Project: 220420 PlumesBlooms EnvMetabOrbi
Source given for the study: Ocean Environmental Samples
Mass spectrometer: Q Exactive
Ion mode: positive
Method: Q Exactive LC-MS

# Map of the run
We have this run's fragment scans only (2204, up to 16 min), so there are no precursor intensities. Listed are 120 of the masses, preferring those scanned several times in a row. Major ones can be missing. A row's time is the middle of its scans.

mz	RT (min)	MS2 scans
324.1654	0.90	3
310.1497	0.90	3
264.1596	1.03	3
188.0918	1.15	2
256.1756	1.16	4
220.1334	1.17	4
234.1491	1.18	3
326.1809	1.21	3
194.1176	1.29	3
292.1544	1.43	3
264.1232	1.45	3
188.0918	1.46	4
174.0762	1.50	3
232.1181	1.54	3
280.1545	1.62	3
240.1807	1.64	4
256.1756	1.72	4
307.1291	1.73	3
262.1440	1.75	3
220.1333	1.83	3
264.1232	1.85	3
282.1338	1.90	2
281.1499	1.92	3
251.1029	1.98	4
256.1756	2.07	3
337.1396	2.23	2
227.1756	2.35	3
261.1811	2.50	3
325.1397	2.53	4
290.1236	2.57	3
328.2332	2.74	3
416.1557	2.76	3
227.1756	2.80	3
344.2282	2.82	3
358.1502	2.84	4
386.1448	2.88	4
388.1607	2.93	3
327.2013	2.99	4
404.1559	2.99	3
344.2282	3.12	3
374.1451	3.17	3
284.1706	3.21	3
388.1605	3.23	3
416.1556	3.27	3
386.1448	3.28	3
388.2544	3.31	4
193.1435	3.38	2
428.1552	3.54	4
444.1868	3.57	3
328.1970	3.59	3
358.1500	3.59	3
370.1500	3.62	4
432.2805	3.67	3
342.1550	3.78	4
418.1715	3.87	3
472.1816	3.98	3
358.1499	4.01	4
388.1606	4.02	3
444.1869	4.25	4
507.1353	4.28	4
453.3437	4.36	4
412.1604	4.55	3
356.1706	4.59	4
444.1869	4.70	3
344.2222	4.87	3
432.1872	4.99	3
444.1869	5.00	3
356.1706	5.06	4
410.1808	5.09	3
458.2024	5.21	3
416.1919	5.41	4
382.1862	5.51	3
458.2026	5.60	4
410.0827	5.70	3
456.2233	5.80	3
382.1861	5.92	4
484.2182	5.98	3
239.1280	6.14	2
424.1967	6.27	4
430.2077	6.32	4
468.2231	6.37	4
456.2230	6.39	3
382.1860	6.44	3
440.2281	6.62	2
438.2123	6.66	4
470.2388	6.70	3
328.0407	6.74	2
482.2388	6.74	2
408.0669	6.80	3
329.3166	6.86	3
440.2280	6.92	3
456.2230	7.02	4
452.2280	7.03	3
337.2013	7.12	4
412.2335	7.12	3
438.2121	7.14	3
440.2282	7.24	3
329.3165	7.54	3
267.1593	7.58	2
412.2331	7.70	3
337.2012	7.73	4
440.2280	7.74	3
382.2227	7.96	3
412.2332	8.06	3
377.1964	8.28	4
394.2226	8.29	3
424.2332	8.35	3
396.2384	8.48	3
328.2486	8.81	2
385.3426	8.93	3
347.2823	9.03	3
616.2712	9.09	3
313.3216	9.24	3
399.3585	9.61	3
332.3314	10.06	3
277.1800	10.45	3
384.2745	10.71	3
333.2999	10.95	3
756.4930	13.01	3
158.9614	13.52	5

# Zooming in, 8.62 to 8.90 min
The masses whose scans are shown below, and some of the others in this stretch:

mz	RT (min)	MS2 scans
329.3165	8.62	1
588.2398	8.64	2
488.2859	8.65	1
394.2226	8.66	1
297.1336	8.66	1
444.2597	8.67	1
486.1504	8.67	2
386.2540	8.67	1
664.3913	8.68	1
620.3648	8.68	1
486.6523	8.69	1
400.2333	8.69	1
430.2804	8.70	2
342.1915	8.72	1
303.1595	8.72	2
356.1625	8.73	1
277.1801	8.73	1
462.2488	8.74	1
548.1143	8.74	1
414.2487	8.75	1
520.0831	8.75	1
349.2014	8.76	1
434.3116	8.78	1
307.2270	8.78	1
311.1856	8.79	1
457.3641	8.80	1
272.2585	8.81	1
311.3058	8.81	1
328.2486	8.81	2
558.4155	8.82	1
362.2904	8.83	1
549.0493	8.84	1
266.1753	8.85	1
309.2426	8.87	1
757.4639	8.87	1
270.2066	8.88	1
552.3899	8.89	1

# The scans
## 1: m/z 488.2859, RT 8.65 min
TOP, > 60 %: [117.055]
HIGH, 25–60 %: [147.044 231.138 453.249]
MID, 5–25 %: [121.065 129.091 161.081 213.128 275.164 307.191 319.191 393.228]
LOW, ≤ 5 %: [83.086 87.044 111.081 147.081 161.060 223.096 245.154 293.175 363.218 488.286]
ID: Likely formula C24H38O9 ([M+NH4]+, ion C24H42NO9+).
Annotated peaks:
- 83.086 = C6H11+
- 111.081 = C7H11O+
- 117.055 = C5H9O3+
- 121.065 = C8H9O+
- 129.091 = C7H13O2+
- 147.044 = C9H7O2+
- 161.081 = C7H13O4+
- 213.128 = C15H17O+
- 231.138 = C15H19O2+
- 307.191 = C18H27O4+
- 393.228 = C22H33O6+
- 453.249 = C24H37O8+ (loss of H2O + NH3)
- 488.286 = C24H42NO9+ precursor

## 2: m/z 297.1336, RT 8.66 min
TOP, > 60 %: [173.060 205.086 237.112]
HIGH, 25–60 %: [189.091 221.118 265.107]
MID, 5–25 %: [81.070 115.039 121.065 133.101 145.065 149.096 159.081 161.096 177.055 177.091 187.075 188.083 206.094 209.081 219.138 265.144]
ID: Likely formula C15H20O6 ([M+H]+, ion C15H21O6+).
Annotated peaks:
- 81.070 = C6H9+
- 115.039 = C5H7O3+
- 121.065 = C8H9O+
- 133.101 = C10H13+
- 145.065 = C10H9O+
- 149.096 = C10H13O+
- 159.081 = C11H11O+
- 161.096 = C11H13O+
- 177.055 = C10H9O3+
- 177.091 = C11H13O2+
- 187.075 = C12H11O2+
- 188.083 = C12H12O2+•
- 189.091 = C12H13O2+
- 205.086 = C12H13O3+ (loss of C3H8O3)
- 209.081 = C11H13O4+ (loss of C4H8O2)
- 219.138 = C14H19O2+ (loss of CH2O4)
- 221.118 = C13H17O3+ (loss of C2H4O3)
- 237.112 = C13H17O4+ (loss of C2H4O2)
- 265.107 = C14H17O5+ (loss of CH4O)

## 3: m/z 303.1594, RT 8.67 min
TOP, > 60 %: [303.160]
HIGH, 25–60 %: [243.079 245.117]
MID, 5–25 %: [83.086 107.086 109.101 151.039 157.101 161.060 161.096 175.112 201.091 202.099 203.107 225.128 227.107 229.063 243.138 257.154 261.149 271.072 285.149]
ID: Composition C18H23O4+; not identified further.
Annotated peaks:
- 83.086 = C6H11+
- 107.086 = C8H11+
- 109.101 = C8H13+
- 151.039 = C8H7O3+
- 157.101 = C12H13+
- 161.060 = C10H9O2+
- 161.096 = C11H13O+
- 175.112 = C12H15O+
- 201.091 = C13H13O2+
- 202.099 = C13H14O2+•
- 203.107 = C13H15O2+
- 225.128 = C16H17O+ (loss of C2H6O3)
- 227.107 = C15H15O2+ (loss of C3H8O2)
- 243.138 = C16H19O2+ (loss of C2H4O2)
- 245.117 = C15H17O3+ (loss of C3H6O)
- 257.154 = C17H21O2+ (loss of CH2O2)
- 261.149 = C16H21O3+ (loss of C2H2O)
- 285.149 = C18H21O3+ (loss of H2O)
- 303.160 = C18H23O4+ precursor

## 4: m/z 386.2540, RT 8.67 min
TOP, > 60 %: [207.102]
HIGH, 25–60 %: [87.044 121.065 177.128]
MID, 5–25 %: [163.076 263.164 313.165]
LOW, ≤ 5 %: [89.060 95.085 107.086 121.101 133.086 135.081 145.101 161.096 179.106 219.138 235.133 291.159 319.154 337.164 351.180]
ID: [M+NH4]+ of C20H32O6, probably Cc1cc(CCC(=O)OCCOCCOCCO)cc(C(C)(C)C)c1O. Class: Benzene and substituted derivatives.
Annotated peaks:
- 87.044 = C4H7O2+
- 121.065 = C8H9O+
- 163.076 = C10H11O2+
- 177.128 = C12H17O+
- 207.102 = C12H15O3+
- 313.165 = C16H25O6+ (loss of C4H11N)
Chance of each structure for C20H32O6 [M+NH4]+:
- Cc1cc(CCC(=O)OCCOCCOCCO)cc(C(C)(C)C)c1O 0.80
- not listed 0.20

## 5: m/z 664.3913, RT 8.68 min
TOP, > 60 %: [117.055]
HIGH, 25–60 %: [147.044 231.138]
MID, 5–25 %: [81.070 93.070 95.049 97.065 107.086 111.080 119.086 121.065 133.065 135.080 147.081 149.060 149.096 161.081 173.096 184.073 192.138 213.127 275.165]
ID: Best ion formula, uncertain: C32H58NO13+.
Annotated peaks:
- 81.070 = C6H9+
- 93.070 = C7H9+
- 95.049 = C6H7O+
- 97.065 = C6H9O+
- 107.086 = C8H11+
- 111.080 = C7H11O+
- 117.055 = C5H9O3+
- 119.086 = C9H11+
- 121.065 = C8H9O+
- 133.065 = C9H9O+
- 135.080 = C9H11O+
- 147.044 = C9H7O2+
- 147.081 = C10H11O+
- 149.060 = C9H9O2+
- 149.096 = C10H13O+
- 161.081 = C7H13O4+
- 173.096 = C12H13O+
- 192.138 = C12H18NO+
- 213.127 = C15H17O+
- 231.138 = C15H19O2+
- 275.165 = C17H23O3+

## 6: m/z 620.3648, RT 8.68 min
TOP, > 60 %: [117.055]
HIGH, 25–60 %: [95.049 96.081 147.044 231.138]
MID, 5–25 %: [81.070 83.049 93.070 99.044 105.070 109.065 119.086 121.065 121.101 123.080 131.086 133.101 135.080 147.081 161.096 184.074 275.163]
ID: Composition C30H54NO12+; not identified further. A better scan would help confirm this.
Annotated peaks:
- 81.070 = C6H9+
- 83.049 = C5H7O+
- 93.070 = C7H9+
- 95.049 = C6H7O+
- 99.044 = C5H7O2+
- 105.070 = C8H9+
- 109.065 = C7H9O+
- 117.055 = C5H9O3+
- 119.086 = C9H11+
- 121.065 = C8H9O+
- 121.101 = C9H13+
- 123.080 = C8H11O+
- 131.086 = C10H11+
- 133.101 = C10H13+
- 135.080 = C9H11O+
- 147.044 = C9H7O2+
- 147.081 = C10H11O+
- 161.096 = C11H13O+
- 231.138 = C15H19O2+

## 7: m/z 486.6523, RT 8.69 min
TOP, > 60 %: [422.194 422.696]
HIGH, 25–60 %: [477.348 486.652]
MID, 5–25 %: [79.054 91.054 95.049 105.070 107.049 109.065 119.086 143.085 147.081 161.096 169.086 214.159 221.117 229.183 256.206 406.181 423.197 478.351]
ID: Small ions: 169.086 C9H13O3+, 143.085 C11H11+, 119.086 C9H11+, 109.065 C7H9O+, 107.049 C7H7O+, 105.070 C8H9+, 95.049 C6H7O+, 91.054 C7H7+, 79.054 C6H7+.

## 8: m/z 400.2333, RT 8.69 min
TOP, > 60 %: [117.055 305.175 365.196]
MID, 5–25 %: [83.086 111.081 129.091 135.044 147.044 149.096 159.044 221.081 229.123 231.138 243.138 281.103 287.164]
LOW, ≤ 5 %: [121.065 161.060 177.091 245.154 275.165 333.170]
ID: Likely formula C20H30O7 ([M+NH4]+, ion C20H34NO7+).
Annotated peaks:
- 83.086 = C6H11+
- 111.081 = C7H11O+
- 117.055 = C5H9O3+
- 121.065 = C8H9O+
- 129.091 = C7H13O2+
- 135.044 = C8H7O2+
- 147.044 = C9H7O2+
- 149.096 = C10H13O+
- 159.044 = C10H7O2+
- 161.060 = C10H9O2+
- 177.091 = C11H13O2+
- 275.165 = C17H23O3+
- 287.164 = C18H23O3+
- 305.175 = C18H25O4+
- 333.170 = C19H25O5+
- 365.196 = C20H29O6+ (loss of H2O + NH3)

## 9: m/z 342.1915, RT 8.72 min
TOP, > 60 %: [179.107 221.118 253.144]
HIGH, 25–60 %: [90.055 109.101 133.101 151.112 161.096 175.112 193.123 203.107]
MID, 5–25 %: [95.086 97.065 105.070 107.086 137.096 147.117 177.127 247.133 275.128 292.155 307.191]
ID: Composition C17H28NO6+; not identified further.
Annotated peaks:
- 90.055 = C3H8NO2+
- 95.086 = C7H11+
- 97.065 = C6H9O+
- 105.070 = C8H9+
- 107.086 = C8H11+
- 109.101 = C8H13+
- 133.101 = C10H13+
- 137.096 = C9H13O+
- 147.117 = C11H15+
- 151.112 = C10H15O+
- 161.096 = C11H13O+
- 175.112 = C12H15O+
- 177.127 = C12H17O+
- 179.107 = C11H15O2+
- 193.123 = C12H17O2+
- 221.118 = C13H17O3+
- 247.133 = C15H19O3+
- 253.144 = C14H21O4+ (loss of C3H7NO2)
- 275.128 = C16H19O4+
- 292.155 = C16H22NO4+

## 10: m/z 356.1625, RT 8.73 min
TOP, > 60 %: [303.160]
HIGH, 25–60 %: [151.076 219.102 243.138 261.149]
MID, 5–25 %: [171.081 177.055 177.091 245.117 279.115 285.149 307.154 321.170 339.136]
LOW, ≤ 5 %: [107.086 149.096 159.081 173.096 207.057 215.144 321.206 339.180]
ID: Best ion formula, uncertain: C18H27ClNO4+.
Annotated peaks:
- 149.096 = C10H13O+
- 151.076 = C9H11O2+
- 159.081 = C11H11O+
- 171.081 = C12H11O+
- 173.096 = C12H13O+
- 177.055 = C10H9O3+
- 177.091 = C11H13O2+
- 215.144 = C15H19O+
- 219.102 = C13H15O3+
- 243.138 = C16H19O2+
- 245.117 = C15H17O3+
- 261.149 = C16H21O3+ (loss of C2H6ClNO)
- 279.115 = C16H20ClO2+ (loss of C2H7NO2)
- 339.136 = C18H24ClO4+ (loss of NH3)

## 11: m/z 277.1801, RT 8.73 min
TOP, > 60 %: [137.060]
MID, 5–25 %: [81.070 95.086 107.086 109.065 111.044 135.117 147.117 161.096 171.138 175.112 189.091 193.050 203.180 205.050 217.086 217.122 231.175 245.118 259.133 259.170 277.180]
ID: Composition C17H25O3+; not identified further.
Annotated peaks:
- 81.070 = C6H9+
- 95.086 = C7H11+
- 107.086 = C8H11+
- 109.065 = C7H9O+
- 111.044 = C6H7O2+
- 135.117 = C10H15+
- 137.060 = C8H9O2+
- 147.117 = C11H15+
- 161.096 = C11H13O+
- 171.138 = C10H19O2+
- 175.112 = C12H15O+
- 189.091 = C12H13O2+ (loss of C5H12O)
- 203.180 = C15H23+ (loss of C2H2O3)
- 217.122 = C14H17O2+ (loss of C3H8O)
- 231.175 = C16H23O+ (loss of CH2O2)
- 259.170 = C17H23O2+ (loss of H2O)
- 277.180 = C17H25O3+ precursor

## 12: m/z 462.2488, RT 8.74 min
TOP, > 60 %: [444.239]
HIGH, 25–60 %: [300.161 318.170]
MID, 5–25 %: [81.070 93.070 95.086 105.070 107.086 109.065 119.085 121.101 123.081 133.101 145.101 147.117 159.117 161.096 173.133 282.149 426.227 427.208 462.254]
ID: Composition C25H36NO7+; not identified further.
Annotated peaks:
- 81.070 = C6H9+
- 93.070 = C7H9+
- 95.086 = C7H11+
- 105.070 = C8H9+
- 107.086 = C8H11+
- 109.065 = C7H9O+
- 119.085 = C9H11+
- 121.101 = C9H13+
- 123.081 = C8H11O+
- 133.101 = C10H13+
- 145.101 = C11H13+
- 147.117 = C11H15+
- 159.117 = C12H15+
- 161.096 = C11H13O+
- 173.133 = C13H17+
- 282.149 = C18H20NO2+
- 300.161 = C18H22NO3+
- 318.170 = C18H24NO4+
- 426.227 = C25H32NO5+ (loss of 2 H2O)
- 444.239 = C25H34NO6+ (loss of H2O)
- 462.254 = C25H36NO7+ precursor

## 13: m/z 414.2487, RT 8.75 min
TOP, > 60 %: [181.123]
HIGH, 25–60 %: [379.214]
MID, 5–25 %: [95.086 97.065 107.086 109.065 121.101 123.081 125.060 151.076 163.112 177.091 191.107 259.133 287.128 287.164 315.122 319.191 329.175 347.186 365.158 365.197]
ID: Likely formula C21H32O7 ([M+NH4]+, ion C21H36NO7+).
Annotated peaks:
- 95.086 = C7H11+
- 97.065 = C6H9O+
- 107.086 = C8H11+
- 109.065 = C7H9O+
- 121.101 = C9H13+
- 123.081 = C8H11O+
- 125.060 = C7H9O2+
- 151.076 = C9H11O2+
- 163.112 = C11H15O+
- 177.091 = C11H13O2+
- 181.123 = C11H17O2+
- 191.107 = C12H15O2+
- 287.164 = C18H23O3+
- 319.191 = C19H27O4+
- 329.175 = C20H25O4+
- 347.186 = C20H27O5+
- 365.197 = C20H29O6+

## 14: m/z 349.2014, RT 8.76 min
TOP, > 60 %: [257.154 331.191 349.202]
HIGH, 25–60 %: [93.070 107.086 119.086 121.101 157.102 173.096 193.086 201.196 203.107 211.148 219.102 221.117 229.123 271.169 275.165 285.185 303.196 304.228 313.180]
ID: Composition C20H29O5+; not identified further.
Annotated peaks:
- 93.070 = C7H9+
- 107.086 = C8H11+
- 119.086 = C9H11+
- 121.101 = C9H13+
- 157.102 = C12H13+
- 173.096 = C12H13O+
- 193.086 = C11H13O3+
- 203.107 = C13H15O2+
- 211.148 = C16H19+
- 219.102 = C13H15O3+
- 221.117 = C13H17O3+
- 229.123 = C15H17O2+
- 257.154 = C17H21O2+ (loss of C3H8O3)
- 271.169 = C18H23O2+ (loss of C2H6O3)
- 275.165 = C17H23O3+ (loss of C3H6O2)
- 285.185 = C19H25O2+ (loss of CH2O2 + H2O)
- 303.196 = C19H27O3+ (loss of CH2O2)
- 313.180 = C20H25O3+ (loss of 2 H2O)
- 331.191 = C20H27O4+ (loss of H2O)
- 349.202 = C20H29O5+ precursor

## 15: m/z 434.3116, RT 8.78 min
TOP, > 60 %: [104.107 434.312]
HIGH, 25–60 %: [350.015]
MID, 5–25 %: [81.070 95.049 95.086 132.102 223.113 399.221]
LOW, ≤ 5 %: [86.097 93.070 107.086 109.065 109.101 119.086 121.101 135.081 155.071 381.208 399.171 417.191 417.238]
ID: Best ion formula, uncertain: C22H44NO7+.
Annotated peaks:
- 81.070 = C6H9+
- 86.097 = C5H12N+
- 93.070 = C7H9+
- 95.049 = C6H7O+
- 95.086 = C7H11+
- 104.107 = C5H14NO+
- 107.086 = C8H11+
- 109.065 = C7H9O+
- 109.101 = C8H13+
- 119.086 = C9H11+
- 121.101 = C9H13+
- 132.102 = C6H14NO2+
- 135.081 = C9H11O+
- 155.071 = C8H11O3+
- 223.113 = C16H15O+
- 434.312 = C22H44NO7+ precursor

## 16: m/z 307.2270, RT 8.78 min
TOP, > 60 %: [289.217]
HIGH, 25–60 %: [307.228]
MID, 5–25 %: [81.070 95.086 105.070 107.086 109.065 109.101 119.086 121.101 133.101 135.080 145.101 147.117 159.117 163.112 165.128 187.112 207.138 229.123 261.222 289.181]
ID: Composition C19H31O3+; not identified further.
Annotated peaks:
- 81.070 = C6H9+
- 95.086 = C7H11+
- 105.070 = C8H9+
- 107.086 = C8H11+
- 109.065 = C7H9O+
- 109.101 = C8H13+
- 119.086 = C9H11+
- 121.101 = C9H13+
- 133.101 = C10H13+
- 135.080 = C9H11O+
- 145.101 = C11H13+
- 147.117 = C11H15+
- 159.117 = C12H15+
- 163.112 = C11H15O+
- 165.128 = C11H17O+
- 207.138 = C13H19O2+
- 261.222 = C18H29O+ (loss of CH2O2)
- 289.217 = C19H29O2+ (loss of H2O)
- 307.228 = C19H31O3+ precursor

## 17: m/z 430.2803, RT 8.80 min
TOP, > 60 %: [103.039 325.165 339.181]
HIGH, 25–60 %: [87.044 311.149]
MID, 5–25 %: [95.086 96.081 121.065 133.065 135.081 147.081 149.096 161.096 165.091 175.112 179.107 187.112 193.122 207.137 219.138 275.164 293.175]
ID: Best ion formula, uncertain: C22H40NO7+.
Annotated peaks:
- 87.044 = C4H7O2+
- 95.086 = C7H11+
- 103.039 = C4H7O3+
- 121.065 = C8H9O+
- 133.065 = C9H9O+
- 135.081 = C9H11O+
- 147.081 = C10H11O+
- 149.096 = C10H13O+
- 161.096 = C11H13O+
- 165.091 = C10H13O2+
- 175.112 = C12H15O+
- 179.107 = C11H15O2+
- 187.112 = C13H15O+
- 193.122 = C12H17O2+
- 207.137 = C13H19O2+
- 219.138 = C14H19O2+

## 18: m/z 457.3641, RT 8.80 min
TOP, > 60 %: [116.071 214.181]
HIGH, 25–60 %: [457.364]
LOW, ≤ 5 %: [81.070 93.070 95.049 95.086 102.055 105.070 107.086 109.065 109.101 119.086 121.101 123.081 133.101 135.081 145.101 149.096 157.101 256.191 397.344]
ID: Likely formula C25H48N2O5 ([M+H]+, ion C25H49N2O5+).
Annotated peaks:
- 102.055 = C4H8NO2+
- 116.071 = C5H10NO2+
- 214.181 = C12H24NO2+
- 256.191 = C14H26NO3+
- 457.364 = C25H49N2O5+ precursor

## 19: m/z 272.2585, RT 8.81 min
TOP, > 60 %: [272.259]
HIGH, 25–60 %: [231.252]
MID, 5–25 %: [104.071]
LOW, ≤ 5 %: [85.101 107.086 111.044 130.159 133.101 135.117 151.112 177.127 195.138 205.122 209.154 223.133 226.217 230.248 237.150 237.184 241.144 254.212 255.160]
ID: Likely formula C16H33NO2 ([M+H]+, ion C16H34NO2+).

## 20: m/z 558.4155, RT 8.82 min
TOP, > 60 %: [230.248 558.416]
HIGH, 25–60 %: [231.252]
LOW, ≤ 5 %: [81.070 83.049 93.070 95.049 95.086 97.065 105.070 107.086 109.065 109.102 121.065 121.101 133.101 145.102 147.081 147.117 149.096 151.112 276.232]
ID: Composition C34H56NO5+; not identified further.
Annotated peaks:
- 230.248 = C14H32NO+
- 558.416 = C34H56NO5+ precursor

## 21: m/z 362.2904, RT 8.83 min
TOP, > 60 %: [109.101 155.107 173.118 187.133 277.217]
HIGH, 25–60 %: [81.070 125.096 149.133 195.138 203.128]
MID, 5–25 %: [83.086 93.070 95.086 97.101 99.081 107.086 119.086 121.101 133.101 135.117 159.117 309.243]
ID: Likely formula C19H36O5 ([M+NH4]+, ion C19H40NO5+). Class: Fatty Acyls.
Annotated peaks:
- 81.070 = C6H9+
- 83.086 = C6H11+
- 93.070 = C7H9+
- 95.086 = C7H11+
- 97.101 = C7H13+
- 99.081 = C6H11O+
- 107.086 = C8H11+
- 109.101 = C8H13+
- 119.086 = C9H11+
- 121.101 = C9H13+
- 125.096 = C8H13O+
- 133.101 = C10H13+
- 135.117 = C10H15+
- 149.133 = C11H17+
- 155.107 = C9H15O2+
- 159.117 = C12H15+
- 173.118 = C9H17O3+
- 187.133 = C10H19O3+
- 195.138 = C12H19O2+
- 203.128 = C10H19O4+
- 277.217 = C18H29O2+
- 309.243 = C19H33O3+ (loss of 2 H2O + NH3)

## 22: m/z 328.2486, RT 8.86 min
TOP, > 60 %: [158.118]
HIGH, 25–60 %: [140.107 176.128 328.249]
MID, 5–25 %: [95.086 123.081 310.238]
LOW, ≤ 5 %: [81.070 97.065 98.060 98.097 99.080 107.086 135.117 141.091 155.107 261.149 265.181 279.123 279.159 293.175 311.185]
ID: Level 3: C18H33NO4 | [M+H]+ | CC(C)CC1NC(=O)CCCCCCCC(C)OC(=O)CC1O or isomer.
Annotated peaks:
- 107.086 = C8H11+
- 123.081 = C8H11O+
- 135.117 = C10H15+
- 140.107 = C8H14NO+
- 158.118 = C8H16NO2+
- 176.128 = C8H18NO3+
- 310.238 = C18H32NO3+ (loss of H2O)
- 328.249 = C18H34NO4+ precursor

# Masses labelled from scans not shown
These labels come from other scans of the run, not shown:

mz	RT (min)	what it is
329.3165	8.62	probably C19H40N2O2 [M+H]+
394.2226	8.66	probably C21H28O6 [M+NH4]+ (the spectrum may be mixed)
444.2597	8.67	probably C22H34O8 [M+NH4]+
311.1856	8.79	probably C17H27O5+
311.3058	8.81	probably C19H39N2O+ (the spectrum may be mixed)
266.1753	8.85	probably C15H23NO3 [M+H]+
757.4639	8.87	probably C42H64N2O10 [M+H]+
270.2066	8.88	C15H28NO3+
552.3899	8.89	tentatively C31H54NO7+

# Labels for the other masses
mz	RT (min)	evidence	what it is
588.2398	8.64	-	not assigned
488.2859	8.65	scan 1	probably C24H38O9 [M+NH4]+
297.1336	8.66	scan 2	probably C15H20O6 [M+H]+
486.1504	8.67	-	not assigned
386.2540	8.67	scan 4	likely Cc1cc(CCC(=O)OCCOCCOCCO)cc(C(C)(C)C)c1O, C20H32O6 [M+NH4]+, usually a lab contaminant
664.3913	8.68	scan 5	tentatively C32H58NO13+
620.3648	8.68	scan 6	probably C30H54NO12+
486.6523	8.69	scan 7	not assigned
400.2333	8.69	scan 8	probably C20H30O7 [M+NH4]+
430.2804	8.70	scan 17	tentatively C22H40NO7+
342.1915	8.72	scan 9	C17H28NO6+
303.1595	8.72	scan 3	C18H23O4+
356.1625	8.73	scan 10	tentatively C18H27ClNO4+
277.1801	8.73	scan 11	C17H25O3+
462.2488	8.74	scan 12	C25H36NO7+
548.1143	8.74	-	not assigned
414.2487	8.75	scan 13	probably C21H32O7 [M+NH4]+
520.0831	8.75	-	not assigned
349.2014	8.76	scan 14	C20H29O5+
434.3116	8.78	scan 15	tentatively C22H44NO7+
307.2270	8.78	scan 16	C19H31O3+
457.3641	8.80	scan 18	probably C25H48N2O5 [M+H]+
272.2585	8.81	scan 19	probably C16H33NO2 [M+H]+
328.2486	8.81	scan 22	tentatively CC(C)CC1NC(=O)CCCCCCCC(C)OC(=O)CC1O or an isomer, C18H33NO4 [M+H]+
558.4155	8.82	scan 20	C34H56NO5+
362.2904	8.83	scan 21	probably C19H36O5 [M+NH4]+
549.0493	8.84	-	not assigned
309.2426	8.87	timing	probably [M+H-2H2O]+ of the molecule that gives 362.2904 (C19H36O5)

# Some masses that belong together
- At 8.83 min, 2 masses probably come from one molecule, C19H36O5: 362.2904 [M+NH4]+ and 309.2426 [M+H-2H2O]+.